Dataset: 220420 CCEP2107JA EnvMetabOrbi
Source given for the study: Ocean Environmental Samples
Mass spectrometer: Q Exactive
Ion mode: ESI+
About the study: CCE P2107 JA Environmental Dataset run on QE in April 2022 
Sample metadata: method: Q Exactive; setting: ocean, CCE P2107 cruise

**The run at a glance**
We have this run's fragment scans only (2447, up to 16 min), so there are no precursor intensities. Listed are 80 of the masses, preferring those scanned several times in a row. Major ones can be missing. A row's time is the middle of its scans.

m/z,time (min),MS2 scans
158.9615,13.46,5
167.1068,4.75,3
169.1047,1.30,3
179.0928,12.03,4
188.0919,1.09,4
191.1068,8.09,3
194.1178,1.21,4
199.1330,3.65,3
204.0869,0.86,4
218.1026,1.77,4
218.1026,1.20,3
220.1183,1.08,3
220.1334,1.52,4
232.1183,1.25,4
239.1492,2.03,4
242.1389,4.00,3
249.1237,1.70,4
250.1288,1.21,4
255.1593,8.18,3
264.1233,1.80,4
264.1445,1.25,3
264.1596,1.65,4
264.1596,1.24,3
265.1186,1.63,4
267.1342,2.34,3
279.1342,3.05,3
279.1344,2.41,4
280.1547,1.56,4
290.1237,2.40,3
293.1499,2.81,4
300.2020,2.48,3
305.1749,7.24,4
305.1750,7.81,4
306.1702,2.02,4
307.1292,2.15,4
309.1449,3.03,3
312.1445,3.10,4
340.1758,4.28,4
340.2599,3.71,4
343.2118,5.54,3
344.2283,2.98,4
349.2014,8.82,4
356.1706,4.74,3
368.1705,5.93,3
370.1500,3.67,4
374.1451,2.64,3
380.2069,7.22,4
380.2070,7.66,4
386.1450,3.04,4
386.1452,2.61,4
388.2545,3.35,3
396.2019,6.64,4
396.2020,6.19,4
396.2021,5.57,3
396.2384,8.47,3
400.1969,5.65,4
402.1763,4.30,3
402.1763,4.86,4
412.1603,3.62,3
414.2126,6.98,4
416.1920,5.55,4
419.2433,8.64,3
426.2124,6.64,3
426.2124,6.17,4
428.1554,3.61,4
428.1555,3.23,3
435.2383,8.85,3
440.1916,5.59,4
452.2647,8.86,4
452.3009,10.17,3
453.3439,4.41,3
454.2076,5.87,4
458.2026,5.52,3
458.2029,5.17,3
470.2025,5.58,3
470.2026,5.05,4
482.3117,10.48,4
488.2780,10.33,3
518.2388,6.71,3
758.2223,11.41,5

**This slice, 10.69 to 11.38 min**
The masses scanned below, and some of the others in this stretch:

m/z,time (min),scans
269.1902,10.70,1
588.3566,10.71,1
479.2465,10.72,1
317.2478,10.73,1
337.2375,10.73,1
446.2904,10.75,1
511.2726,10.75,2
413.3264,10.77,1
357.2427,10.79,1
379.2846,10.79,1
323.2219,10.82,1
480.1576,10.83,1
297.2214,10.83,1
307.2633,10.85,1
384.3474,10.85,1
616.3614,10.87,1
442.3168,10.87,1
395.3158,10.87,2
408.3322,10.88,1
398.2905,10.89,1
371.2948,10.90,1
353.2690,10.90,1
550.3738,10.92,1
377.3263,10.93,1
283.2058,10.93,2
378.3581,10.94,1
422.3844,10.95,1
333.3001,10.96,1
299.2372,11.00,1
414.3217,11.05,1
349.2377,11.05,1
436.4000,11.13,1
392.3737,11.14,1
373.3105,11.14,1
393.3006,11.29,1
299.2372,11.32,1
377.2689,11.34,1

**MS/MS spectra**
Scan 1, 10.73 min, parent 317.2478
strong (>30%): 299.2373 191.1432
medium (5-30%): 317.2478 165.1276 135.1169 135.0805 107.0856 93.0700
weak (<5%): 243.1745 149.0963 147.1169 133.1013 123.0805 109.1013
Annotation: Likely formula C21H32O2 ([M+H]+, ion C21H33O2+).
Annotated peaks: 93.0700 C7H9+ | 107.0856 C8H11+ | 135.0805 C9H11O+ | 135.1169 C10H15+ | 165.1276 C11H17O+ | 191.1432 C13H19O+ | 299.2373 C21H31O+ (H2O lost) | 317.2478 C21H33O2+ (precursor)

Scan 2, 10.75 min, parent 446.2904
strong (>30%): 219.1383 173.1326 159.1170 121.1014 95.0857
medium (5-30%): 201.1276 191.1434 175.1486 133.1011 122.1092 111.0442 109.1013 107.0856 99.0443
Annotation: Ion formula C26H40NO5+; adduct and structure open.
Annotated peaks: 95.0857 C7H11+ | 99.0443 C5H7O2+ | 107.0856 C8H11+ | 109.1013 C8H13+ | 111.0442 C6H7O2+ | 159.1170 C12H15+ | 173.1326 C13H17+ | 175.1486 C13H19+ | 191.1434 C13H19O+ | 201.1276 C14H17O+ | 219.1383 C14H19O2+

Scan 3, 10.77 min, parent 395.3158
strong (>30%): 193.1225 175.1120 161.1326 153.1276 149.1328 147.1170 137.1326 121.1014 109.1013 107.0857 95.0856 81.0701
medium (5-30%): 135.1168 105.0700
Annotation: Ion formula C24H43O4+; adduct and structure open.
Annotated peaks: 81.0701 C6H9+ | 95.0856 C7H11+ | 105.0700 C8H9+ | 107.0857 C8H11+ | 109.1013 C8H13+ | 135.1168 C10H15+ | 137.1326 C10H17+ | 147.1170 C11H15+ | 149.1328 C11H17+ | 153.1276 C10H17O+ | 161.1326 C12H17+ | 175.1120 C12H15O+ | 193.1225 C12H17O2+

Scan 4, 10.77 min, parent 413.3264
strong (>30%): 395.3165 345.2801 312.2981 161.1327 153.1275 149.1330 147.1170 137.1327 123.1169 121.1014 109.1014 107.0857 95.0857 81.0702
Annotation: Best ion formula, uncertain: C24H45O5+.
Annotated peaks: 81.0702 C6H9+ | 95.0857 C7H11+ | 107.0857 C8H11+ | 109.1014 C8H13+ | 123.1169 C9H15+ | 137.1327 C10H17+ | 147.1170 C11H15+ | 149.1330 C11H17+ | 153.1275 C10H17O+ | 161.1327 C12H17+ | 345.2801 C23H37O2+ | 395.3165 C24H43O4+ (H2O lost)

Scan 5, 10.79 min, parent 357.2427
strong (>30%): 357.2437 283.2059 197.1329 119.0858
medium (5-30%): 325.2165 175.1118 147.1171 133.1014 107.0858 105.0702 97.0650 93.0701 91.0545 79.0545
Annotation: Ion formula C23H33O3+; adduct and structure open.
Annotated peaks: 79.0545 C6H7+ | 91.0545 C7H7+ | 93.0701 C7H9+ | 97.0650 C6H9O+ | 105.0702 C8H9+ | 107.0858 C8H11+ | 119.0858 C9H11+ | 147.1171 C11H15+ | 175.1118 C12H15O+ | 197.1329 C15H17+ | 283.2059 C20H27O+ (C3H6O2 lost) | 325.2165 C22H29O2+ (CH4O lost) | 357.2437 C23H33O3+ (precursor)

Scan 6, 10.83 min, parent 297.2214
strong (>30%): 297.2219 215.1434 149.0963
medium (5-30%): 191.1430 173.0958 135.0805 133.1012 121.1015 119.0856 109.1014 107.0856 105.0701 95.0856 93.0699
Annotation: Ion formula C21H29O+; adduct and structure open.
Annotated peaks: 93.0699 C7H9+ | 95.0856 C7H11+ | 105.0701 C8H9+ | 107.0856 C8H11+ | 109.1014 C8H13+ | 119.0856 C9H11+ | 135.0805 C9H11O+ | 173.0958 C12H13O+ | 191.1430 C13H19O+ | 215.1434 C15H19O+ (C6H10 lost) | 297.2219 C21H29O+ (precursor)

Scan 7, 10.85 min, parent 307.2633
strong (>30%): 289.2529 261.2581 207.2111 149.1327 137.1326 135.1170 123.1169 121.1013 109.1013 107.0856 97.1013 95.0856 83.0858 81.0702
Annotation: Ion formula C20H35O2+; adduct and structure open.
Annotated peaks: 81.0702 C6H9+ | 83.0858 C6H11+ | 95.0856 C7H11+ | 97.1013 C7H13+ | 107.0856 C8H11+ | 109.1013 C8H13+ | 123.1169 C9H15+ | 135.1170 C10H15+ | 137.1326 C10H17+ | 149.1327 C11H17+ | 207.2111 C15H27+ | 261.2581 C19H33+ (CH2O2 lost) | 289.2529 C20H33O+ (H2O lost)

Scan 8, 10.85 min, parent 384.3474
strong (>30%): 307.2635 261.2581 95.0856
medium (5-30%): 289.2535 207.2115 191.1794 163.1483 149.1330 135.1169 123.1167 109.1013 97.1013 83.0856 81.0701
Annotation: Likely formula C23H42O3 ([M+NH4]+, ion C23H46NO3+).
Annotated peaks: 81.0701 C6H9+ | 83.0856 C6H11+ | 95.0856 C7H11+ | 97.1013 C7H13+ | 109.1013 C8H13+ | 123.1167 C9H15+ | 135.1169 C10H15+ | 149.1330 C11H17+ | 163.1483 C12H19+ | 191.1794 C14H23+ | 207.2115 C15H27+ | 289.2535 C20H33O+ | 307.2635 C20H35O2+

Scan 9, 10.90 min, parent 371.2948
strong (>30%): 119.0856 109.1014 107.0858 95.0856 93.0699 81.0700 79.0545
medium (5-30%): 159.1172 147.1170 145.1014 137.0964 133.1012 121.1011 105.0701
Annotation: Ion formula C25H39O2+; adduct and structure open.
Annotated peaks: 79.0545 C6H7+ | 81.0700 C6H9+ | 93.0699 C7H9+ | 95.0856 C7H11+ | 105.0701 C8H9+ | 107.0858 C8H11+ | 109.1014 C8H13+ | 119.0856 C9H11+ | 137.0964 C9H13O+ | 147.1170 C11H15+ | 159.1172 C12H15+

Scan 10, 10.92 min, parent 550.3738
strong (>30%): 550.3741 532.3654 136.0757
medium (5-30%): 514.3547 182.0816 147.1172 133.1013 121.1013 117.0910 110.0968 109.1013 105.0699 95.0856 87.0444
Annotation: Best ion formula, uncertain: C31H52NO7+.
Annotated peaks: 87.0444 C4H7O2+ | 95.0856 C7H11+ | 105.0699 C8H9+ | 109.1013 C8H13+ | 110.0968 C7H12N+ | 117.0910 C6H13O2+ | 136.0757 C8H10NO+ | 147.1172 C11H15+ | 182.0816 C9H12NO3+ | 514.3547 C31H48NO5+ (2 H2O lost) | 532.3654 C31H50NO6+ (H2O lost) | 550.3741 C31H52NO7+ (precursor)

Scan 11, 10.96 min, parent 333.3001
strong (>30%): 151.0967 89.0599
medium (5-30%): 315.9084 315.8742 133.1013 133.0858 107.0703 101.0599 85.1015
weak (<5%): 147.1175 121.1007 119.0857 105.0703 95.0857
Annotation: Likely formula C19H40O4 ([M+H]+, ion C19H41O4+). Class: Organooxygen compounds.
Possible structures for C19H40O4 [M+H]+ (probability): 51% 2-[2-(2-tridecoxyethoxy)ethoxy]ethanol, CCCCCCCCCCCCCOCCOCCOCCO | 49% none of these
Annotated peaks: 85.1015 C6H13+ | 95.0857 C7H11+ | 101.0599 C5H9O2+ | 105.0703 C8H9+ | 107.0703 C4H11O3+ | 119.0857 C9H11+ | 151.0967 C6H15O4+

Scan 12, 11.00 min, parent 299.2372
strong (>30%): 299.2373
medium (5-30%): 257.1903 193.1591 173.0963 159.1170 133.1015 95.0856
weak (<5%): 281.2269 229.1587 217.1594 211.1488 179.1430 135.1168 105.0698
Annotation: Ion formula C21H31O+; adduct and structure open.
Annotated peaks: 95.0856 C7H11+ | 105.0698 C8H9+ | 135.1168 C10H15+ | 159.1170 C12H15+ | 173.0963 C12H13O+ | 179.1430 C12H19O+ | 193.1591 C13H21O+ | 211.1488 C16H19+ (C5H12O lost) | 217.1594 C15H21O+ (C6H10 lost) | 229.1587 C16H21O+ (C5H10 lost) | 257.1903 C18H25O+ (C3H6 lost) | 281.2269 C21H29+ (H2O lost) | 299.2373 C21H31O+ (precursor)

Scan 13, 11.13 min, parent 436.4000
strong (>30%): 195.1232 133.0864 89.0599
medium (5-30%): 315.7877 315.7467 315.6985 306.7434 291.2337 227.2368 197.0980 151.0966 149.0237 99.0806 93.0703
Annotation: Likely formula C24H50O5 ([M+NH4]+, ion C24H54NO5+). Class: Organooxygen compounds.
Possible structures for C24H50O5 [M+NH4]+ (probability): 51% 2-[2-[2-(2-hexadecoxyethoxy)ethoxy]ethoxy]ethanol, CCCCCCCCCCCCCCCCOCCOCCOCCOCCO | 49% none of these
Annotated peaks: 93.0703 C7H9+ | 99.0806 C6H11O+ | 151.0966 C6H15O4+ | 195.1232 C8H19O5+ | 227.2368 C15H31O+

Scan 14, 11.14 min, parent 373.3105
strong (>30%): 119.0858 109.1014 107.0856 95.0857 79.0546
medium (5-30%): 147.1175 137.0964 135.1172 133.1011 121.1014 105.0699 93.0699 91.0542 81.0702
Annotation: Ion formula C25H41O2+; adduct and structure open.
Annotated peaks: 79.0546 C6H7+ | 81.0702 C6H9+ | 91.0542 C7H7+ | 93.0699 C7H9+ | 95.0857 C7H11+ | 105.0699 C8H9+ | 107.0856 C8H11+ | 109.1014 C8H13+ | 119.0858 C9H11+ | 135.1172 C10H15+ | 137.0964 C9H13O+ | 147.1175 C11H15+

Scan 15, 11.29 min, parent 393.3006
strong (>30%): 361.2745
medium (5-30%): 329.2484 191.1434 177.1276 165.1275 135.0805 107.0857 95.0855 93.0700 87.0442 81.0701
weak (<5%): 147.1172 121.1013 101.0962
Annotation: Ion formula C24H41O4+; adduct and structure open.
Annotated peaks: 81.0701 C6H9+ | 87.0442 C4H7O2+ | 93.0700 C7H9+ | 95.0855 C7H11+ | 101.0962 C6H13O+ | 107.0857 C8H11+ | 135.0805 C9H11O+ | 147.1172 C11H15+ | 165.1275 C11H17O+ | 177.1276 C12H17O+ | 191.1434 C13H19O+ | 329.2484 C22H33O2+ | 361.2745 C23H37O3+ (CH4O lost)

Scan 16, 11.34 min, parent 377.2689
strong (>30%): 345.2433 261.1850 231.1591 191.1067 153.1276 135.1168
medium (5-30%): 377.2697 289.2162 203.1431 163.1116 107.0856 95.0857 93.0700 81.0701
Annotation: Likely formula C23H36O4 ([M+H]+, ion C23H37O4+).
Annotated peaks: 81.0701 C6H9+ | 93.0700 C7H9+ | 95.0857 C7H11+ | 107.0856 C8H11+ | 135.1168 C10H15+ | 153.1276 C10H17O+ | 163.1116 C11H15O+ | 191.1067 C12H15O2+ | 203.1431 C14H19O+ | 231.1591 C12H23O4+ | 261.1850 C17H25O2+ | 289.2162 C19H29O2+ (C4H8O2 lost) | 345.2433 C22H33O3+ (CH4O lost) | 377.2697 C23H37O4+ (precursor)

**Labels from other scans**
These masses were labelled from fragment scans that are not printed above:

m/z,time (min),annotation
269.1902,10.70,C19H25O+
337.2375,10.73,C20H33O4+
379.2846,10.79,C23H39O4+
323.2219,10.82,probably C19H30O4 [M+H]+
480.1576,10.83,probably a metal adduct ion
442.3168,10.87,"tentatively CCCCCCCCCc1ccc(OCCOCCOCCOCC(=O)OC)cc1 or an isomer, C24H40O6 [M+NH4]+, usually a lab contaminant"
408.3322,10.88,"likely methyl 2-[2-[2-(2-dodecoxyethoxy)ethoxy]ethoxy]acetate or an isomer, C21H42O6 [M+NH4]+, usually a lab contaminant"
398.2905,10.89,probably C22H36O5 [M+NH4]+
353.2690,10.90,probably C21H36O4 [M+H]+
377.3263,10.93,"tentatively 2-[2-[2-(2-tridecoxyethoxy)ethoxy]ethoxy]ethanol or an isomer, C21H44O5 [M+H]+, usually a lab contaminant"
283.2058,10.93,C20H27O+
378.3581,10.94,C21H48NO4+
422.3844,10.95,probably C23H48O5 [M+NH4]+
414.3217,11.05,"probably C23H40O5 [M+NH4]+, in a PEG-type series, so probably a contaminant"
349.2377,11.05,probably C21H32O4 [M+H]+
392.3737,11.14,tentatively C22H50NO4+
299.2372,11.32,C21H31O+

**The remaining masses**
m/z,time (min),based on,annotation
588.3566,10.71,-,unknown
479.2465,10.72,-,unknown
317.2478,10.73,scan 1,probably C21H32O2 [M+H]+
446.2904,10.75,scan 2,C26H40NO5+
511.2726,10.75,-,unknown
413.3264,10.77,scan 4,tentatively C24H45O5+
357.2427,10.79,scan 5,C23H33O3+
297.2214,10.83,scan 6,C21H29O+
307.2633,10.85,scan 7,C20H35O2+
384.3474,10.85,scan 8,probably C23H42O3 [M+NH4]+
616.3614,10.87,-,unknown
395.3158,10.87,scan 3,C24H43O4+
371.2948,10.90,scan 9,C25H39O2+
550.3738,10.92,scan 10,tentatively C31H52NO7+
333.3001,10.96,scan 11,probably C19H40O4 [M+H]+
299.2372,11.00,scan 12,C21H31O+
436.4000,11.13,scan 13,probably C24H50O5 [M+NH4]+
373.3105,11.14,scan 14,C25H41O2+
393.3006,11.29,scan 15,C24H41O4+
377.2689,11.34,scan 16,probably C23H36O4 [M+H]+